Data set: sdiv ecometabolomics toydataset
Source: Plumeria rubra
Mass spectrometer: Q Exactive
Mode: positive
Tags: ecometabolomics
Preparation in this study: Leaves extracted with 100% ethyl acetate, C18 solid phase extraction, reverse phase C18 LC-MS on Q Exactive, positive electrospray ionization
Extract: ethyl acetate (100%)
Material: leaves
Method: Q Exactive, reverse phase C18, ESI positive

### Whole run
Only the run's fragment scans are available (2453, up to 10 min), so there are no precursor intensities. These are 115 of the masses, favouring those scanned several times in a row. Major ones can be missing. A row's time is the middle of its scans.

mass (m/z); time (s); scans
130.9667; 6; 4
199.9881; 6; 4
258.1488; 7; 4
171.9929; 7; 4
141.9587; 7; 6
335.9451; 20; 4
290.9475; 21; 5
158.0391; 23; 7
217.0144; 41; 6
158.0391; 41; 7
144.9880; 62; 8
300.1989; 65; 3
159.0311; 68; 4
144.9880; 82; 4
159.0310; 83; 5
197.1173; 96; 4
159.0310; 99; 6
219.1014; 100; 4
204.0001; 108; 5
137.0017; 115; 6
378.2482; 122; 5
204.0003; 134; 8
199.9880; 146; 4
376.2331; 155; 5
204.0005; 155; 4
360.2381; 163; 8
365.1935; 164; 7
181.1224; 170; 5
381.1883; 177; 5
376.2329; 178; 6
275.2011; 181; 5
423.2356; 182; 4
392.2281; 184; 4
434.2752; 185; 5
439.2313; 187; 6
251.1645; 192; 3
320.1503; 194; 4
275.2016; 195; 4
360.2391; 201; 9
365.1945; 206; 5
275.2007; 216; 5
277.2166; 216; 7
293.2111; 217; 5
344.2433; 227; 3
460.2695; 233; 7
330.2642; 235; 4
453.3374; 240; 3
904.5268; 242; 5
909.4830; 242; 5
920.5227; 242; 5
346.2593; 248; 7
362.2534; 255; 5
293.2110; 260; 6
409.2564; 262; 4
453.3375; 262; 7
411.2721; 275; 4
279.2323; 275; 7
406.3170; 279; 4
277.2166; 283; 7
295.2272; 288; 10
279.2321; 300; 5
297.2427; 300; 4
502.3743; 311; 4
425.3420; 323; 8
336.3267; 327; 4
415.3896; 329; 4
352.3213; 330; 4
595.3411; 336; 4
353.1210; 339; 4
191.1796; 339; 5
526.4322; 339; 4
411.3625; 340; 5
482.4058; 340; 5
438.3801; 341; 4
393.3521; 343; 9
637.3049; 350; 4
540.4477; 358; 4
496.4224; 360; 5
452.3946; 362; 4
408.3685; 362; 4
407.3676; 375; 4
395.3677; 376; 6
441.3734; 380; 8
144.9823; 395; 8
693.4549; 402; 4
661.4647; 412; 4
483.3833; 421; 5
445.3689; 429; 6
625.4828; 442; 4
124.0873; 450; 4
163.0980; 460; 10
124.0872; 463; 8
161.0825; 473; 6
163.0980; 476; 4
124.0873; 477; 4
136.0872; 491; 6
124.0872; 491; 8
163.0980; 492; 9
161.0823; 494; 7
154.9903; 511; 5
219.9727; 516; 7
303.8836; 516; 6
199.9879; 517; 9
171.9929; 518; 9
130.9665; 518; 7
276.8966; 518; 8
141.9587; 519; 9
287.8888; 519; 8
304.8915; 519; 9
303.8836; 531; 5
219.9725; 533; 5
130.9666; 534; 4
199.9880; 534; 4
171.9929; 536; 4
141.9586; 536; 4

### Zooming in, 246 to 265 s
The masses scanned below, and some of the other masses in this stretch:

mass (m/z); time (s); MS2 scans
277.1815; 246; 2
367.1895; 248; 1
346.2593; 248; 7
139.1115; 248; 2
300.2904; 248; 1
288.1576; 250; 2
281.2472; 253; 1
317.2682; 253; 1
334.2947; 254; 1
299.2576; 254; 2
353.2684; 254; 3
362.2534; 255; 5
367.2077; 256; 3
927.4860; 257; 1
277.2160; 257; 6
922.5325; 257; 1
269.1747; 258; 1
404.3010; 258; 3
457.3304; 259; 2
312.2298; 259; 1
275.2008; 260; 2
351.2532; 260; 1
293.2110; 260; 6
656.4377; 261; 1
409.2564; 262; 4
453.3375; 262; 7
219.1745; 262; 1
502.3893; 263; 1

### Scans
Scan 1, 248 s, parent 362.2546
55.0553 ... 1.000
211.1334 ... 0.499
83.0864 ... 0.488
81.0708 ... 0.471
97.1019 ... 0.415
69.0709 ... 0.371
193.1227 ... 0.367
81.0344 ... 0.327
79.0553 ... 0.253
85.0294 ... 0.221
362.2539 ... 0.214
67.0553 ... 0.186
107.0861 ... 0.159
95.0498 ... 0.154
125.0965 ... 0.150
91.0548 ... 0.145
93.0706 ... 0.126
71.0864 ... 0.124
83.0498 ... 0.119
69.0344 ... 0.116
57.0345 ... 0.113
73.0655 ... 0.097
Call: C18H36NO6+; most likely C18H32O6 as [M+NH4]+. No structure assigned.
Peaks: 362.2539 = precursor; 193.1227 = C12H17O2+; 125.0965 = C8H13O+; 107.0861 = C8H11+; 97.1019 = C7H13+; 95.0498 = C6H7O+; 93.0706 = C7H9+; 91.0548 = C7H7+; 85.0294 = C4H5O2+; 83.0864 = C6H11+; 83.0498 = C5H7O+; 81.0708 = C6H9+; 81.0344 = C5H5O+; 79.0553 = C6H7+; 73.0655 = C4H9O+; 71.0864 = C5H11+; 69.0709 = C5H9+; 69.0344 = C4H5O+; 67.0553 = C5H7+; 57.0345 = C3H5O+; 55.0553 = C4H7+

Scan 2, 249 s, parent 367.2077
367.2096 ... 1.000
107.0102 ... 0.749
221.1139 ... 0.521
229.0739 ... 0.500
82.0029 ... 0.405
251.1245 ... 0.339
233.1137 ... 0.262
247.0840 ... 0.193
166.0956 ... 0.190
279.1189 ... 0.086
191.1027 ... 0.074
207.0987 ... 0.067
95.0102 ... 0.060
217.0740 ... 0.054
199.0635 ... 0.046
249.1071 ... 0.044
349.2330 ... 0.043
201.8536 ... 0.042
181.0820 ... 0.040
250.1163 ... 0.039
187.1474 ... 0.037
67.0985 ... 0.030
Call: Comes out with scan 1, and together they fit one molecule, C18H32O6, as [M+NH4]+ there and [M+Na]+ here. That would make the ion C18H32NaO6+.

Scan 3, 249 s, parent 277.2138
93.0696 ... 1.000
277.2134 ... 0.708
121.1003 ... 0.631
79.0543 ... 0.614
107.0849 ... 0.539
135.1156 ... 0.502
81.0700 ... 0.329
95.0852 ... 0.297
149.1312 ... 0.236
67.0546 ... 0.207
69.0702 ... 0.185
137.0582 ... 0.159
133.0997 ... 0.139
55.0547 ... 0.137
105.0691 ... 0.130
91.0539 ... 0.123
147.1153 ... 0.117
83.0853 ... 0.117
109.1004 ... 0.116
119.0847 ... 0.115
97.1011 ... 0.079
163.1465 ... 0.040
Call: Fragments with one fitting formula: 107.0849 C8H11+, 97.1011 C7H13+, 95.0852 C7H11+, 83.0853 C6H11+, 81.0700 C6H9+, 69.0702 C5H9+, 67.0546 C5H7+, 55.0547 C4H7+. Formula: undetermined. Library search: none.

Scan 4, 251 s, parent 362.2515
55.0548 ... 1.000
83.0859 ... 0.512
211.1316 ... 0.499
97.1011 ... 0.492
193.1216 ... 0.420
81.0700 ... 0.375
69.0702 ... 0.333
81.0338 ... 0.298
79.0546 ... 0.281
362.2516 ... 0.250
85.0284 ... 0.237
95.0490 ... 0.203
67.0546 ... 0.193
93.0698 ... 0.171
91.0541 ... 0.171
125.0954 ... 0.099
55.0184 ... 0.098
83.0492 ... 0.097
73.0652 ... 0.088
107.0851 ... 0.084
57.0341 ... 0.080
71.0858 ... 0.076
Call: Best ion formula, uncertain: C18H36NO6+.
Peaks: 362.2516 = precursor; 193.1216 = C12H17O2+; 125.0954 = C8H13O+; 107.0851 = C8H11+; 97.1011 = C7H13+; 95.0490 = C6H7O+; 93.0698 = C7H9+; 91.0541 = C7H7+; 85.0284 = C4H5O2+; 83.0859 = C6H11+; 83.0492 = C5H7O+; 81.0700 = C6H9+; 81.0338 = C5H5O+; 79.0546 = C6H7+; 73.0652 = C4H9O+; 71.0858 = C5H11+; 69.0702 = C5H9+; 67.0546 = C5H7+; 57.0341 = C3H5O+; 55.0548 = C4H7+; 55.0184 = C3H3O+

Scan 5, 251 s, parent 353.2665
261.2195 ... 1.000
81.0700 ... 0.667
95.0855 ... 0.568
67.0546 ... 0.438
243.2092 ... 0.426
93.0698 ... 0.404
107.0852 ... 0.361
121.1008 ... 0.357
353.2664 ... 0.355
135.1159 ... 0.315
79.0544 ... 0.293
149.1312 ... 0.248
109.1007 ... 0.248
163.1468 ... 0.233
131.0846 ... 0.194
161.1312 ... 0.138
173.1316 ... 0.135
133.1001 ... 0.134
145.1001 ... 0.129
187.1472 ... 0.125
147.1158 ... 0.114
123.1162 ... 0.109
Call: Lipid MG 18:3 (C21H36O4, [M+H]+), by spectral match.
Peaks: 353.2664 = precursor; 123.1162 = C9H15+; 121.1008 = C9H13+; 109.1007 = C8H13+; 107.0852 = C8H11+; 95.0855 = C7H11+; 93.0698 = C7H9+; 81.0700 = C6H9+; 79.0544 = C6H7+; 67.0546 = C5H7+

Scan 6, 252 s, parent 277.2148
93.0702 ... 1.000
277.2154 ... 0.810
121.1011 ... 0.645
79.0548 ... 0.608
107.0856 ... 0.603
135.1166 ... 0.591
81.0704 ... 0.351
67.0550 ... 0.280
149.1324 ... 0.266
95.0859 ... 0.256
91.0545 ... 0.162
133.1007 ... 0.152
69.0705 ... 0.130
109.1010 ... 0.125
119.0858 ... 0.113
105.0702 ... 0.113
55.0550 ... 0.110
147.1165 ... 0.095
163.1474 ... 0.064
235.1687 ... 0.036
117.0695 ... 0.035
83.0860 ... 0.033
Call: Ion formula C18H29O2+; adduct and structure open. Likely class: Fatty Acyls.
Peaks: 277.2154 = precursor; 149.1324 = C11H17+ loss of C7H12O2; 147.1165 = C11H15+ loss of C7H14O2; 135.1166 = C10H15+ loss of C8H14O2; 133.1007 = C10H13+ loss of C8H16O2; 121.1011 = C9H13+ loss of C9H16O2; 119.0858 = C9H11+ loss of C9H18O2; 109.1010 = C8H13+ loss of C10H16O2; 107.0856 = C8H11+ loss of C10H18O2; 105.0702 = C8H9+ loss of C10H20O2; 95.0859 = C7H11+ loss of C11H18O2; 93.0702 = C7H9+ loss of C11H20O2; 91.0545 = C7H7+ loss of C11H22O2; 81.0704 = C6H9+ loss of C12H20O2; 79.0548 = C6H7+ loss of C12H22O2; 69.0705 = C5H9+; 67.0550 = C5H7+; 55.0550 = C4H7+

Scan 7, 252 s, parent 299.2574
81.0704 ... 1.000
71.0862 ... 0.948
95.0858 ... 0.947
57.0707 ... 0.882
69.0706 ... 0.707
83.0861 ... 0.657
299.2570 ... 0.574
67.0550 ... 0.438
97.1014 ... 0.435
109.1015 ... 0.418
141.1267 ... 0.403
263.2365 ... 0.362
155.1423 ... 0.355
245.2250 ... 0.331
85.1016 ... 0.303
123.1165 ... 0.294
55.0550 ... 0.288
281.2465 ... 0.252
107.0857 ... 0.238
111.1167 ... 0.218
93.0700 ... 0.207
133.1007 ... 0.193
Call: Ion formula C18H35O3+; adduct and structure open. Likely class: Fatty Acyls.
Peaks: 299.2570 = precursor; 281.2465 = C18H33O2+ loss of H2O; 263.2365 = C18H31O+ loss of 2 H2O; 141.1267 = C9H17O+ loss of C9H18O2; 133.1007 = C10H13+; 123.1165 = C9H15+ loss of C9H20O3; 111.1167 = C8H15+ loss of C10H20O3; 109.1015 = C8H13+ loss of C10H22O3; 107.0857 = C8H11+; 97.1014 = C7H13+; 95.0858 = C7H11+; 93.0700 = C7H9+; 85.1016 = C6H13+; 83.0861 = C6H11+; 81.0704 = C6H9+; 71.0862 = C5H11+; 69.0706 = C5H9+; 67.0550 = C5H7+; 57.0707 = C4H9+; 55.0550 = C4H7+

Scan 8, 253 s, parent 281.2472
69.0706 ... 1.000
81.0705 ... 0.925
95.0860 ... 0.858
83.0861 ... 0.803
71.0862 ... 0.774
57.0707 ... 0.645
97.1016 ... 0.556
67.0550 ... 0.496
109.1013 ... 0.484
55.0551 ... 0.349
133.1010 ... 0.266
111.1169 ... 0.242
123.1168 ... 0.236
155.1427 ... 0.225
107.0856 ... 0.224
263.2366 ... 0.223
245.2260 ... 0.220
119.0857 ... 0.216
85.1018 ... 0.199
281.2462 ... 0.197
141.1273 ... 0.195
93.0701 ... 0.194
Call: Ion formula C18H33O2+; adduct and structure open. Likely class: Fatty Acyls.
Peaks: 281.2462 = precursor; 263.2366 = C18H31O+ loss of H2O; 245.2260 = C18H29+ loss of 2 H2O; 155.1427 = C10H19O+ loss of C8H14O; 141.1273 = C9H17O+ loss of C9H16O; 133.1010 = C10H13+; 123.1168 = C9H15+ loss of C9H18O2; 119.0857 = C9H11+; 111.1169 = C8H15+ loss of C10H18O2; 109.1013 = C8H13+ loss of C10H20O2; 107.0856 = C8H11+ loss of C10H22O2; 97.1016 = C7H13+ loss of C11H20O2; 95.0860 = C7H11+ loss of C11H22O2; 93.0701 = C7H9+ loss of C11H24O2; 85.1018 = C6H13+ loss of C12H20O2; 83.0861 = C6H11+ loss of C12H22O2; 81.0705 = C6H9+; 71.0862 = C5H11+; 69.0706 = C5H9+; 67.0550 = C5H7+; 57.0707 = C4H9+; 55.0551 = C4H7+

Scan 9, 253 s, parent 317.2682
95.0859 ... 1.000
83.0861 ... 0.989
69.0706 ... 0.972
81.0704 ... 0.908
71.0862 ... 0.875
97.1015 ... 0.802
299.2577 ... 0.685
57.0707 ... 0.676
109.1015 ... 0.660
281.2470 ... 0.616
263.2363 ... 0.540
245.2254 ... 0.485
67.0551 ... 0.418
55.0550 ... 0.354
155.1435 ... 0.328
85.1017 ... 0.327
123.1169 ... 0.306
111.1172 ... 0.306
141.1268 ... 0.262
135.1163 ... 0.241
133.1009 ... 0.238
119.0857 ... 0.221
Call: Tentative: 9,10-Dihydroxystearic acid (C18H36O4, [M+H]+), CCCCCCCCC(O)C(O)CCCCCCCC(=O)O, or a close isomer. Shorthand FA 18:0;O2. Branching and double-bond position are not determined by this spectrum. (Fatty Acyls).
Peaks: 263.2363 = C18H31O+ loss of 3 H2O; 109.1015 = C8H13+; 97.1015 = C7H13+; 95.0859 = C7H11+; 83.0861 = C6H11+; 81.0704 = C6H9+; 71.0862 = C5H11+; 69.0706 = C5H9+; 67.0551 = C5H7+; 57.0707 = C4H9+; 55.0550 = C4H7+

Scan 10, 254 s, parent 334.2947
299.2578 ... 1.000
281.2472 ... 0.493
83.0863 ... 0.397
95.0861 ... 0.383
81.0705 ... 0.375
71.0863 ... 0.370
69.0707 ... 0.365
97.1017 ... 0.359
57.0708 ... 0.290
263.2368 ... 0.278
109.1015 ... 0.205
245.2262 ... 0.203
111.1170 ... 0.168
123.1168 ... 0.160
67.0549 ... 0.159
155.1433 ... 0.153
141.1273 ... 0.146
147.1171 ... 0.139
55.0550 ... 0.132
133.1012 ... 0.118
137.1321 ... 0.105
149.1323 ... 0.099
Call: Comes out with scan 9, and together they fit one molecule, C18H36O4, as [M+H]+ there and [M+NH4]+ here. Level 3: C18H36O4 | [M+NH4]+ | 9,10-Dihydroxystearic acid or isomer | CCCCCCCCC(O)C(O)CCCCCCCC(=O)O The spectrum does not place double bonds or branches. Belongs to Lipids and lipid-like molecules / Fatty Acyls.
Peaks: 299.2578 = C18H35O3+ loss of H2O + NH3; 281.2472 = C18H33O2+ loss of 2 H2O + NH3; 263.2368 = C18H31O+; 245.2262 = C18H29+; 109.1015 = C8H13+; 97.1017 = C7H13+; 95.0861 = C7H11+; 83.0863 = C6H11+; 81.0705 = C6H9+; 71.0863 = C5H11+; 69.0707 = C5H9+; 67.0549 = C5H7+; 57.0708 = C4H9+; 55.0550 = C4H7+

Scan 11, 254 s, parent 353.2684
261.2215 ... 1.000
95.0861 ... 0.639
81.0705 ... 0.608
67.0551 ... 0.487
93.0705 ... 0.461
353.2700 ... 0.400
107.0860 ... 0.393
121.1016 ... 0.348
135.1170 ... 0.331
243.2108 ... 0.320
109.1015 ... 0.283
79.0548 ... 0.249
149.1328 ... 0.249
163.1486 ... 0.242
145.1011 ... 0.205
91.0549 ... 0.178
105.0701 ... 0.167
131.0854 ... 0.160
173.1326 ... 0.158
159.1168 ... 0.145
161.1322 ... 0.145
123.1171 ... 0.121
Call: Ion formula C21H37O4+; adduct and structure open. Likely class: Fatty Acyls.
Peaks: 353.2700 = precursor; 261.2215 = C18H29O+ loss of C3H8O3; 243.2108 = C18H27+; 173.1326 = C13H17+; 163.1486 = C12H19+ loss of C9H18O4; 161.1322 = C12H17+ loss of C9H20O4; 159.1168 = C12H15+; 149.1328 = C11H17+; 145.1011 = C11H13+; 135.1170 = C10H15+; 131.0854 = C10H11+; 123.1171 = C9H15+; 121.1016 = C9H13+; 109.1015 = C8H13+; 107.0860 = C8H11+; 105.0701 = C8H9+; 95.0861 = C7H11+; 93.0705 = C7H9+; 91.0549 = C7H7+; 81.0705 = C6H9+; 79.0548 = C6H7+; 67.0551 = C5H7+

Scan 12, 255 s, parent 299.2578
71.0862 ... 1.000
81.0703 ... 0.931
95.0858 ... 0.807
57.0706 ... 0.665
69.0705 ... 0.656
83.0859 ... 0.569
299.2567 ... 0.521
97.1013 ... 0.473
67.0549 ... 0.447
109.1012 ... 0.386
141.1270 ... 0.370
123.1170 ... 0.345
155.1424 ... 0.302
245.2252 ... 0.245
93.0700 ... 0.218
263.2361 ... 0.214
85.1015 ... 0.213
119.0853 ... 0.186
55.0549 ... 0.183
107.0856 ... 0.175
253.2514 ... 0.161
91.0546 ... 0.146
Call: Appears at about the same time as scan 9, and together they fit one molecule, C18H36O4, as [M+H]+ there and [M+H-H2O]+ here. That would make the ion C18H35O3+.
Peaks: 299.2567 = precursor; 263.2361 = C18H31O+ loss of 2 H2O; 155.1424 = C10H19O+ loss of C8H16O2; 141.1270 = C9H17O+ loss of C9H18O2; 123.1170 = C9H15+ loss of C9H20O3; 119.0853 = C9H11+; 109.1012 = C8H13+ loss of C10H22O3; 107.0856 = C8H11+; 97.1013 = C7H13+; 95.0858 = C7H11+; 93.0700 = C7H9+; 91.0546 = C7H7+; 85.1015 = C6H13+; 83.0859 = C6H11+; 81.0703 = C6H9+; 71.0862 = C5H11+; 69.0705 = C5H9+; 67.0549 = C5H7+; 57.0706 = C4H9+; 55.0549 = C4H7+

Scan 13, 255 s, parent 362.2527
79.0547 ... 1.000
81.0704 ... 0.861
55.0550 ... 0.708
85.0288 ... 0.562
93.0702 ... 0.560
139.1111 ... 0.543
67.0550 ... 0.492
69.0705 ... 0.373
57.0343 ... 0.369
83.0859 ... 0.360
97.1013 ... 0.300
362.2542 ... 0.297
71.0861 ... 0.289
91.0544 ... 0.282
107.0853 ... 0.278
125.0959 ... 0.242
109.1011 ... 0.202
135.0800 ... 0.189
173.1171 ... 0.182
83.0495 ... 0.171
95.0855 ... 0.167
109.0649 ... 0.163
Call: C18H36NO6+; most likely C18H32O6 as [M+NH4]+. No structure assigned.
Peaks: 362.2542 = precursor; 173.1171 = C9H17O3+ loss of C9H19NO3; 139.1111 = C9H15O+; 135.0800 = C9H11O+; 125.0959 = C8H13O+; 109.1011 = C8H13+; 109.0649 = C7H9O+; 107.0853 = C8H11+; 97.1013 = C7H13+; 95.0855 = C7H11+; 93.0702 = C7H9+; 91.0544 = C7H7+; 85.0288 = C4H5O2+; 83.0859 = C6H11+; 83.0495 = C5H7O+; 81.0704 = C6H9+; 79.0547 = C6H7+; 71.0861 = C5H11+; 69.0705 = C5H9+; 67.0550 = C5H7+; 57.0343 = C3H5O+; 55.0550 = C4H7+

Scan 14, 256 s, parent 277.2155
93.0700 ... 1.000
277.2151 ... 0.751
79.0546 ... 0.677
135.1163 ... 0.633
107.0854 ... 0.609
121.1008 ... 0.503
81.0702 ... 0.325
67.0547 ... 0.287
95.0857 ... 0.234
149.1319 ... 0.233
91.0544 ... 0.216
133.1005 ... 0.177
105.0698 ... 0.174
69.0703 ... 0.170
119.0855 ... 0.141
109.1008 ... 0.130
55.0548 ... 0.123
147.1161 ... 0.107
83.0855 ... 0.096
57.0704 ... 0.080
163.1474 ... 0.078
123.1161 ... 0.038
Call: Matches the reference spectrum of FA 18:3;O: C18H30O3, ion [M+H-H2O]+. Compound class: fatty acid.
Peaks: 277.2151 = precursor; 149.1319 = C11H17+ loss of C7H12O2; 147.1161 = C11H15+ loss of C7H14O2; 135.1163 = C10H15+ loss of C8H14O2; 133.1005 = C10H13+ loss of C8H16O2; 123.1161 = C9H15+ loss of C9H14O2; 121.1008 = C9H13+ loss of C9H16O2; 119.0855 = C9H11+ loss of C9H18O2; 109.1008 = C8H13+ loss of C10H16O2; 107.0854 = C8H11+ loss of C10H18O2; 105.0698 = C8H9+ loss of C10H20O2; 95.0857 = C7H11+ loss of C11H18O2; 93.0700 = C7H9+ loss of C11H20O2; 91.0544 = C7H7+ loss of C11H22O2; 83.0855 = C6H11+ loss of C12H18O2; 81.0702 = C6H9+ loss of C12H20O2; 79.0546 = C6H7+ loss of C12H22O2; 69.0703 = C5H9+; 67.0547 = C5H7+; 57.0704 = C4H9+; 55.0548 = C4H7+

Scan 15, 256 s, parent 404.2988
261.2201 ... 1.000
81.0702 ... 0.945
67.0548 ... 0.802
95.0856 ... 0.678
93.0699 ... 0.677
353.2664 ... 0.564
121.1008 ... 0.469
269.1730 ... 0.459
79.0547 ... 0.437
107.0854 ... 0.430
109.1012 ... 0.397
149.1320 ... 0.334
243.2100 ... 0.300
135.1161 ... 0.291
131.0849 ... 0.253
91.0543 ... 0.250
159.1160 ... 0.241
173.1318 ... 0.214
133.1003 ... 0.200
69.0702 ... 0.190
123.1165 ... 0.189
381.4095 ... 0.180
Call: C21H42NO6+; most likely C21H38O6 as [M+NH4]+. No structure assigned.
Peaks: 243.2100 = C18H27+; 173.1318 = C13H17+; 149.1320 = C11H17+; 131.0849 = C10H11+; 123.1165 = C9H15+; 121.1008 = C9H13+; 109.1012 = C8H13+; 107.0854 = C8H11+; 95.0856 = C7H11+; 93.0699 = C7H9+; 91.0543 = C7H7+; 81.0702 = C6H9+; 79.0547 = C6H7+; 69.0702 = C5H9+; 67.0548 = C5H7+

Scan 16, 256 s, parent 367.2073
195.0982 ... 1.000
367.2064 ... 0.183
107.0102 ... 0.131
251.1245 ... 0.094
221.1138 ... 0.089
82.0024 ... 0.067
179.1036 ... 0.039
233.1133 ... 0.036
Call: Comes out with scan 1, and the two masses fit one molecule, C18H32O6, as [M+NH4]+ there and [M+Na]+ here. The ion is then C18H32NaO6+.

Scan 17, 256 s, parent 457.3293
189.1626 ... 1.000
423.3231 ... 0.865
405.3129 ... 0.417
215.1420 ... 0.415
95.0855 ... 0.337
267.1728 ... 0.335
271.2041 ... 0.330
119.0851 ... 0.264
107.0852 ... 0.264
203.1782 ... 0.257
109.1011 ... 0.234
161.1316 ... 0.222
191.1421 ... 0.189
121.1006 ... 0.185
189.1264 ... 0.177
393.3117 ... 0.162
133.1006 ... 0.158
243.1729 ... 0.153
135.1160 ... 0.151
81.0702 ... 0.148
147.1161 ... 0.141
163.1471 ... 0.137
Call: Ion formula C29H45O4+; adduct and structure open. A better scan would help confirm this.

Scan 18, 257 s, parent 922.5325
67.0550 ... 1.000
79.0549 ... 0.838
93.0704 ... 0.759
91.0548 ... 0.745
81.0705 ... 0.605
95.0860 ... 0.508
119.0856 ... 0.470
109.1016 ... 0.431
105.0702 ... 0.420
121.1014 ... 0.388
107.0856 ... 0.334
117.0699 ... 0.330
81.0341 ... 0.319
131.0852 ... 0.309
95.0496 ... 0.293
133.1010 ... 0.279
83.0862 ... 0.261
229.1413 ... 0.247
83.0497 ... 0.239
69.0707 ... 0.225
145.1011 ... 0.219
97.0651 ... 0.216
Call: Fragments with one fitting formula: 145.1011 C11H13+, 133.1010 C10H13+, 131.0852 C10H11+, 121.1014 C9H13+, 119.0856 C9H11+, 117.0699 C9H9+, 109.1016 C8H13+, 107.0856 C8H11+, 105.0702 C8H9+, 95.0860 C7H11+, 95.0496 C6H7O+, 93.0704 C7H9+, 91.0548 C7H7+, 83.0862 C6H11+, 83.0497 C5H7O+, 81.0705 C6H9+, 81.0341 C5H5O+, 79.0549 C6H7+, 69.0707 C5H9+, 67.0550 C5H7+. Formula: undetermined. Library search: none.

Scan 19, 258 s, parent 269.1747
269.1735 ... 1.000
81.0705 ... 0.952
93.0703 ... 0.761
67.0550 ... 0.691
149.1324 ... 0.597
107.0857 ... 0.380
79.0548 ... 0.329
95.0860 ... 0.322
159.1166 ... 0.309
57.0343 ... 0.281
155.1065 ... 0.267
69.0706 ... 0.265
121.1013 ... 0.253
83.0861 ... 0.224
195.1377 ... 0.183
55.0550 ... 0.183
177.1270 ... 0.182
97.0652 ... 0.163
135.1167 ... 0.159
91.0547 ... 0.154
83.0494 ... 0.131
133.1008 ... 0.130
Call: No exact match. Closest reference: Dodecanedioic acid, O=C(O)CCCCCCCCCCC(=O)O ([M+H-H2O]+ 213.1485), shifted by +56.0262 (+C3H4O). (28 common, 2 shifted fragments) That gives C15H25O4+. The formula is firmer than the structure.
Peaks: 269.1735 = precursor; 177.1270 = C12H17O+ loss of C3H8O3; 159.1166 = C12H15+; 155.1065 = C9H15O2+ loss of C6H10O2; 149.1324 = C11H17+ loss of C4H8O4; 135.1167 = C10H15+ loss of C5H10O4; 133.1008 = C10H13+ loss of C5H12O4; 121.1013 = C9H13+ loss of C6H12O4; 107.0857 = C8H11+ loss of C7H14O4; 97.0652 = C6H9O+ loss of C9H16O3; 95.0860 = C7H11+ loss of C8H14O4; 93.0703 = C7H9+ loss of C8H16O4; 91.0547 = C7H7+ loss of C8H18O4; 83.0861 = C6H11+ loss of C9H14O4; 83.0494 = C5H7O+ loss of C10H18O3; 81.0705 = C6H9+ loss of C9H16O4; 79.0548 = C6H7+ loss of C9H18O4; 69.0706 = C5H9+; 67.0550 = C5H7+; 57.0343 = C3H5O+; 55.0550 = C4H7+

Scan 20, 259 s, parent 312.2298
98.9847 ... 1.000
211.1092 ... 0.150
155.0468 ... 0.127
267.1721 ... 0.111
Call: C14H35NO4P+; most likely C14H31O4P as [M+NH4]+. No structure assigned. Likely class: Organic phosphoric acids and derivatives.
Peaks: 267.1721 = C12H28O4P+ loss of C2H7N; 211.1092 = C8H20O4P+ loss of C6H15N; 155.0468 = C4H12O4P+ loss of C10H23N; 98.9847 = H4O4P+
Ranked candidates for C14H31O4P [M+NH4]+: dibutyl hexyl phosphate, CCCCCCOP(=O)(OCCCC)OCCCC 11%; butyl ethyl octyl phosphate, CCCCCCCCOP(=O)(OCC)OCCCC 4%; none of these 85%

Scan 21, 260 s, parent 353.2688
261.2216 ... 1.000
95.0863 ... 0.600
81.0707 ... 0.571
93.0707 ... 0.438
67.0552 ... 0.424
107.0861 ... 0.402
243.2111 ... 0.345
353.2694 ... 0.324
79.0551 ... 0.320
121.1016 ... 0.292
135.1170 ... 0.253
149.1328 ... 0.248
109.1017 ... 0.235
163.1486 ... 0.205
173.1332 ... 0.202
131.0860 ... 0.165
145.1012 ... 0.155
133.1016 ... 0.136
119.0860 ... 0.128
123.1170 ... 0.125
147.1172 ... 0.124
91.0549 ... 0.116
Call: Ion formula C21H37O4+; adduct and structure open.
Peaks: 353.2694 = precursor; 261.2216 = C18H29O+ loss of C3H8O3; 243.2111 = C18H27+; 173.1332 = C13H17+; 163.1486 = C12H19+ loss of C9H18O4; 149.1328 = C11H17+; 147.1172 = C11H15+; 145.1012 = C11H13+; 135.1170 = C10H15+; 133.1016 = C10H13+; 131.0860 = C10H11+; 123.1170 = C9H15+; 121.1016 = C9H13+; 119.0860 = C9H11+; 109.1017 = C8H13+; 107.0861 = C8H11+; 95.0863 = C7H11+; 93.0707 = C7H9+; 91.0549 = C7H7+; 81.0707 = C6H9+; 79.0551 = C6H7+; 67.0552 = C5H7+

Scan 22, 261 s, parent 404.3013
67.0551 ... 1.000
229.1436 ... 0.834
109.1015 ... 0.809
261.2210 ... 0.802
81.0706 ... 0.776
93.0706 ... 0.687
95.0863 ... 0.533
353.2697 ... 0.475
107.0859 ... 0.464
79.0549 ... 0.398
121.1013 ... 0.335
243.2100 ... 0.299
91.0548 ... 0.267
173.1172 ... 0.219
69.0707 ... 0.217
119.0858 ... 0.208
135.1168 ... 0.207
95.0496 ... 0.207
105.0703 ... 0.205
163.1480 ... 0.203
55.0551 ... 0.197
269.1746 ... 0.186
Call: C21H42NO6+; most likely C21H38O6 as [M+NH4]+. No structure assigned.
Peaks: 261.2210 = C18H29O+; 243.2100 = C18H27+; 229.1436 = C12H21O4+ loss of C9H21NO2; 173.1172 = C9H17O3+; 163.1480 = C12H19+; 135.1168 = C10H15+; 121.1013 = C9H13+; 119.0858 = C9H11+; 109.1015 = C8H13+; 107.0859 = C8H11+; 105.0703 = C8H9+; 95.0863 = C7H11+; 95.0496 = C6H7O+; 93.0706 = C7H9+; 91.0548 = C7H7+; 81.0706 = C6H9+; 79.0549 = C6H7+; 69.0707 = C5H9+; 67.0551 = C5H7+; 55.0551 = C4H7+

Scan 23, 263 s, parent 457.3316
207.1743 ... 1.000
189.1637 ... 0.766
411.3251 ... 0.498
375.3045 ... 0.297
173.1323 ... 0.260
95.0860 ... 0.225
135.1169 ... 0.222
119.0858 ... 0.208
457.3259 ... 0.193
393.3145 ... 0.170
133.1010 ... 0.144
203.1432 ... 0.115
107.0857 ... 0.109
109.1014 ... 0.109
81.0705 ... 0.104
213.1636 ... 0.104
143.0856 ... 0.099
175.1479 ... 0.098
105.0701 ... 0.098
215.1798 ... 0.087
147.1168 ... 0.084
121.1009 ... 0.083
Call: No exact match. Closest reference: Hederagenin, CC1(C)CCC2(C(=O)O)CCC3(C)C(=CCC4C5(C)CCC(O)C(C)(CO)C5CCC43C)C2C1 ([M+H]+ 473.3625), shifted by -16.0313 (-CH4). 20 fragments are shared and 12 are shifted. Formula C29H44O4, [M+H]+. The scaffold is a hypothesis.
Peaks: 411.3251 = C28H43O2+ loss of CH2O2; 393.3145 = C28H41O+ loss of CH2O2 + H2O; 375.3045 = C28H39+; 215.1798 = C16H23+; 213.1636 = C16H21+; 207.1743 = C14H23O+; 203.1432 = C14H19O+; 189.1637 = C14H21+; 175.1479 = C13H19+; 173.1323 = C13H17+; 147.1168 = C11H15+; 143.0856 = C11H11+; 135.1169 = C10H15+; 133.1010 = C10H13+; 121.1009 = C9H13+; 119.0858 = C9H11+; 109.1014 = C8H13+; 107.0857 = C8H11+; 105.0701 = C8H9+; 95.0860 = C7H11+; 81.0705 = C6H9+

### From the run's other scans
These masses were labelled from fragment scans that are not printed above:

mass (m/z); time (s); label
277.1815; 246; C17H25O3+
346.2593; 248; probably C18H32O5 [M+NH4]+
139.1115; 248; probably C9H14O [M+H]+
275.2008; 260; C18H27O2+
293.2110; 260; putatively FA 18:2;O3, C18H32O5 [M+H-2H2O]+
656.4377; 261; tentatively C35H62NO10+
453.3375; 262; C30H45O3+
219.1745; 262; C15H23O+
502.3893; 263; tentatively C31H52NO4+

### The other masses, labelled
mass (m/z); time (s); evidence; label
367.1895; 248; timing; probably [M+K]+ of the molecule that gives 346.2593 (C18H32O5)
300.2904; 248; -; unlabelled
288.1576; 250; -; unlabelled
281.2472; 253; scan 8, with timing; probably [M+H-2H2O]+ of the molecule that gives 317.2682 (tentatively 9,10-Dihydroxystearic acid or an isomer)
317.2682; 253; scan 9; tentatively 9,10-Dihydroxystearic acid or an isomer, C18H36O4 [M+H]+
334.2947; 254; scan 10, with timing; probably [M+NH4]+ of the molecule that gives 317.2682 (tentatively 9,10-Dihydroxystearic acid or an isomer)
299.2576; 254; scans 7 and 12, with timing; probably [M+H-H2O]+ of the molecule that gives 317.2682 (tentatively 9,10-Dihydroxystearic acid or an isomer)
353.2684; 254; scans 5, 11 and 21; putatively MG 18:3, C21H36O4 [M+H]+
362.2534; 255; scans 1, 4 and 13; probably C18H32O6 [M+NH4]+
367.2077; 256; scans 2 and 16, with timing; probably [M+Na]+ of the molecule that gives 362.2534 (C18H32O6)
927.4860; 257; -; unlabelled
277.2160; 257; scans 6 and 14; putatively FA 18:3;O, C18H30O3 [M+H-H2O]+
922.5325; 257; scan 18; unlabelled
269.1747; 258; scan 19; C15H25O4+
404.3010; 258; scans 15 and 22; probably C21H38O6 [M+NH4]+
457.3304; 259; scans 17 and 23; probably C29H44O4 [M+H]+
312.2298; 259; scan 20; probably C14H31O4P [M+NH4]+
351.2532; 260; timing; probably [M+H-2H2O]+ of the molecule that gives 404.3010 (C21H38O6)
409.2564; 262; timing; probably [M+Na]+ of the molecule that gives 404.3010 (C21H38O6)

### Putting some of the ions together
- At 248 s, 2 masses probably come from one molecule, C18H32O5: 346.2593 [M+NH4]+ and 367.1895 [M+K]+.
- At 253 s, 4 masses probably come from one molecule, tentatively 9,10-Dihydroxystearic acid or an isomer (C18H36O4): 317.2682 [M+H]+, 334.2947 [M+NH4]+, 299.2576 [M+H-H2O]+ and 281.2472 [M+H-2H2O]+.
- At 255 s, 2 masses probably come from one molecule, C18H32O6: 362.2534 [M+NH4]+ and 367.2077 [M+Na]+.
- At 258 s, 3 masses probably come from one molecule, C21H38O6: 404.3010 [M+NH4]+, 409.2564 [M+Na]+ and 351.2532 [M+H-2H2O]+.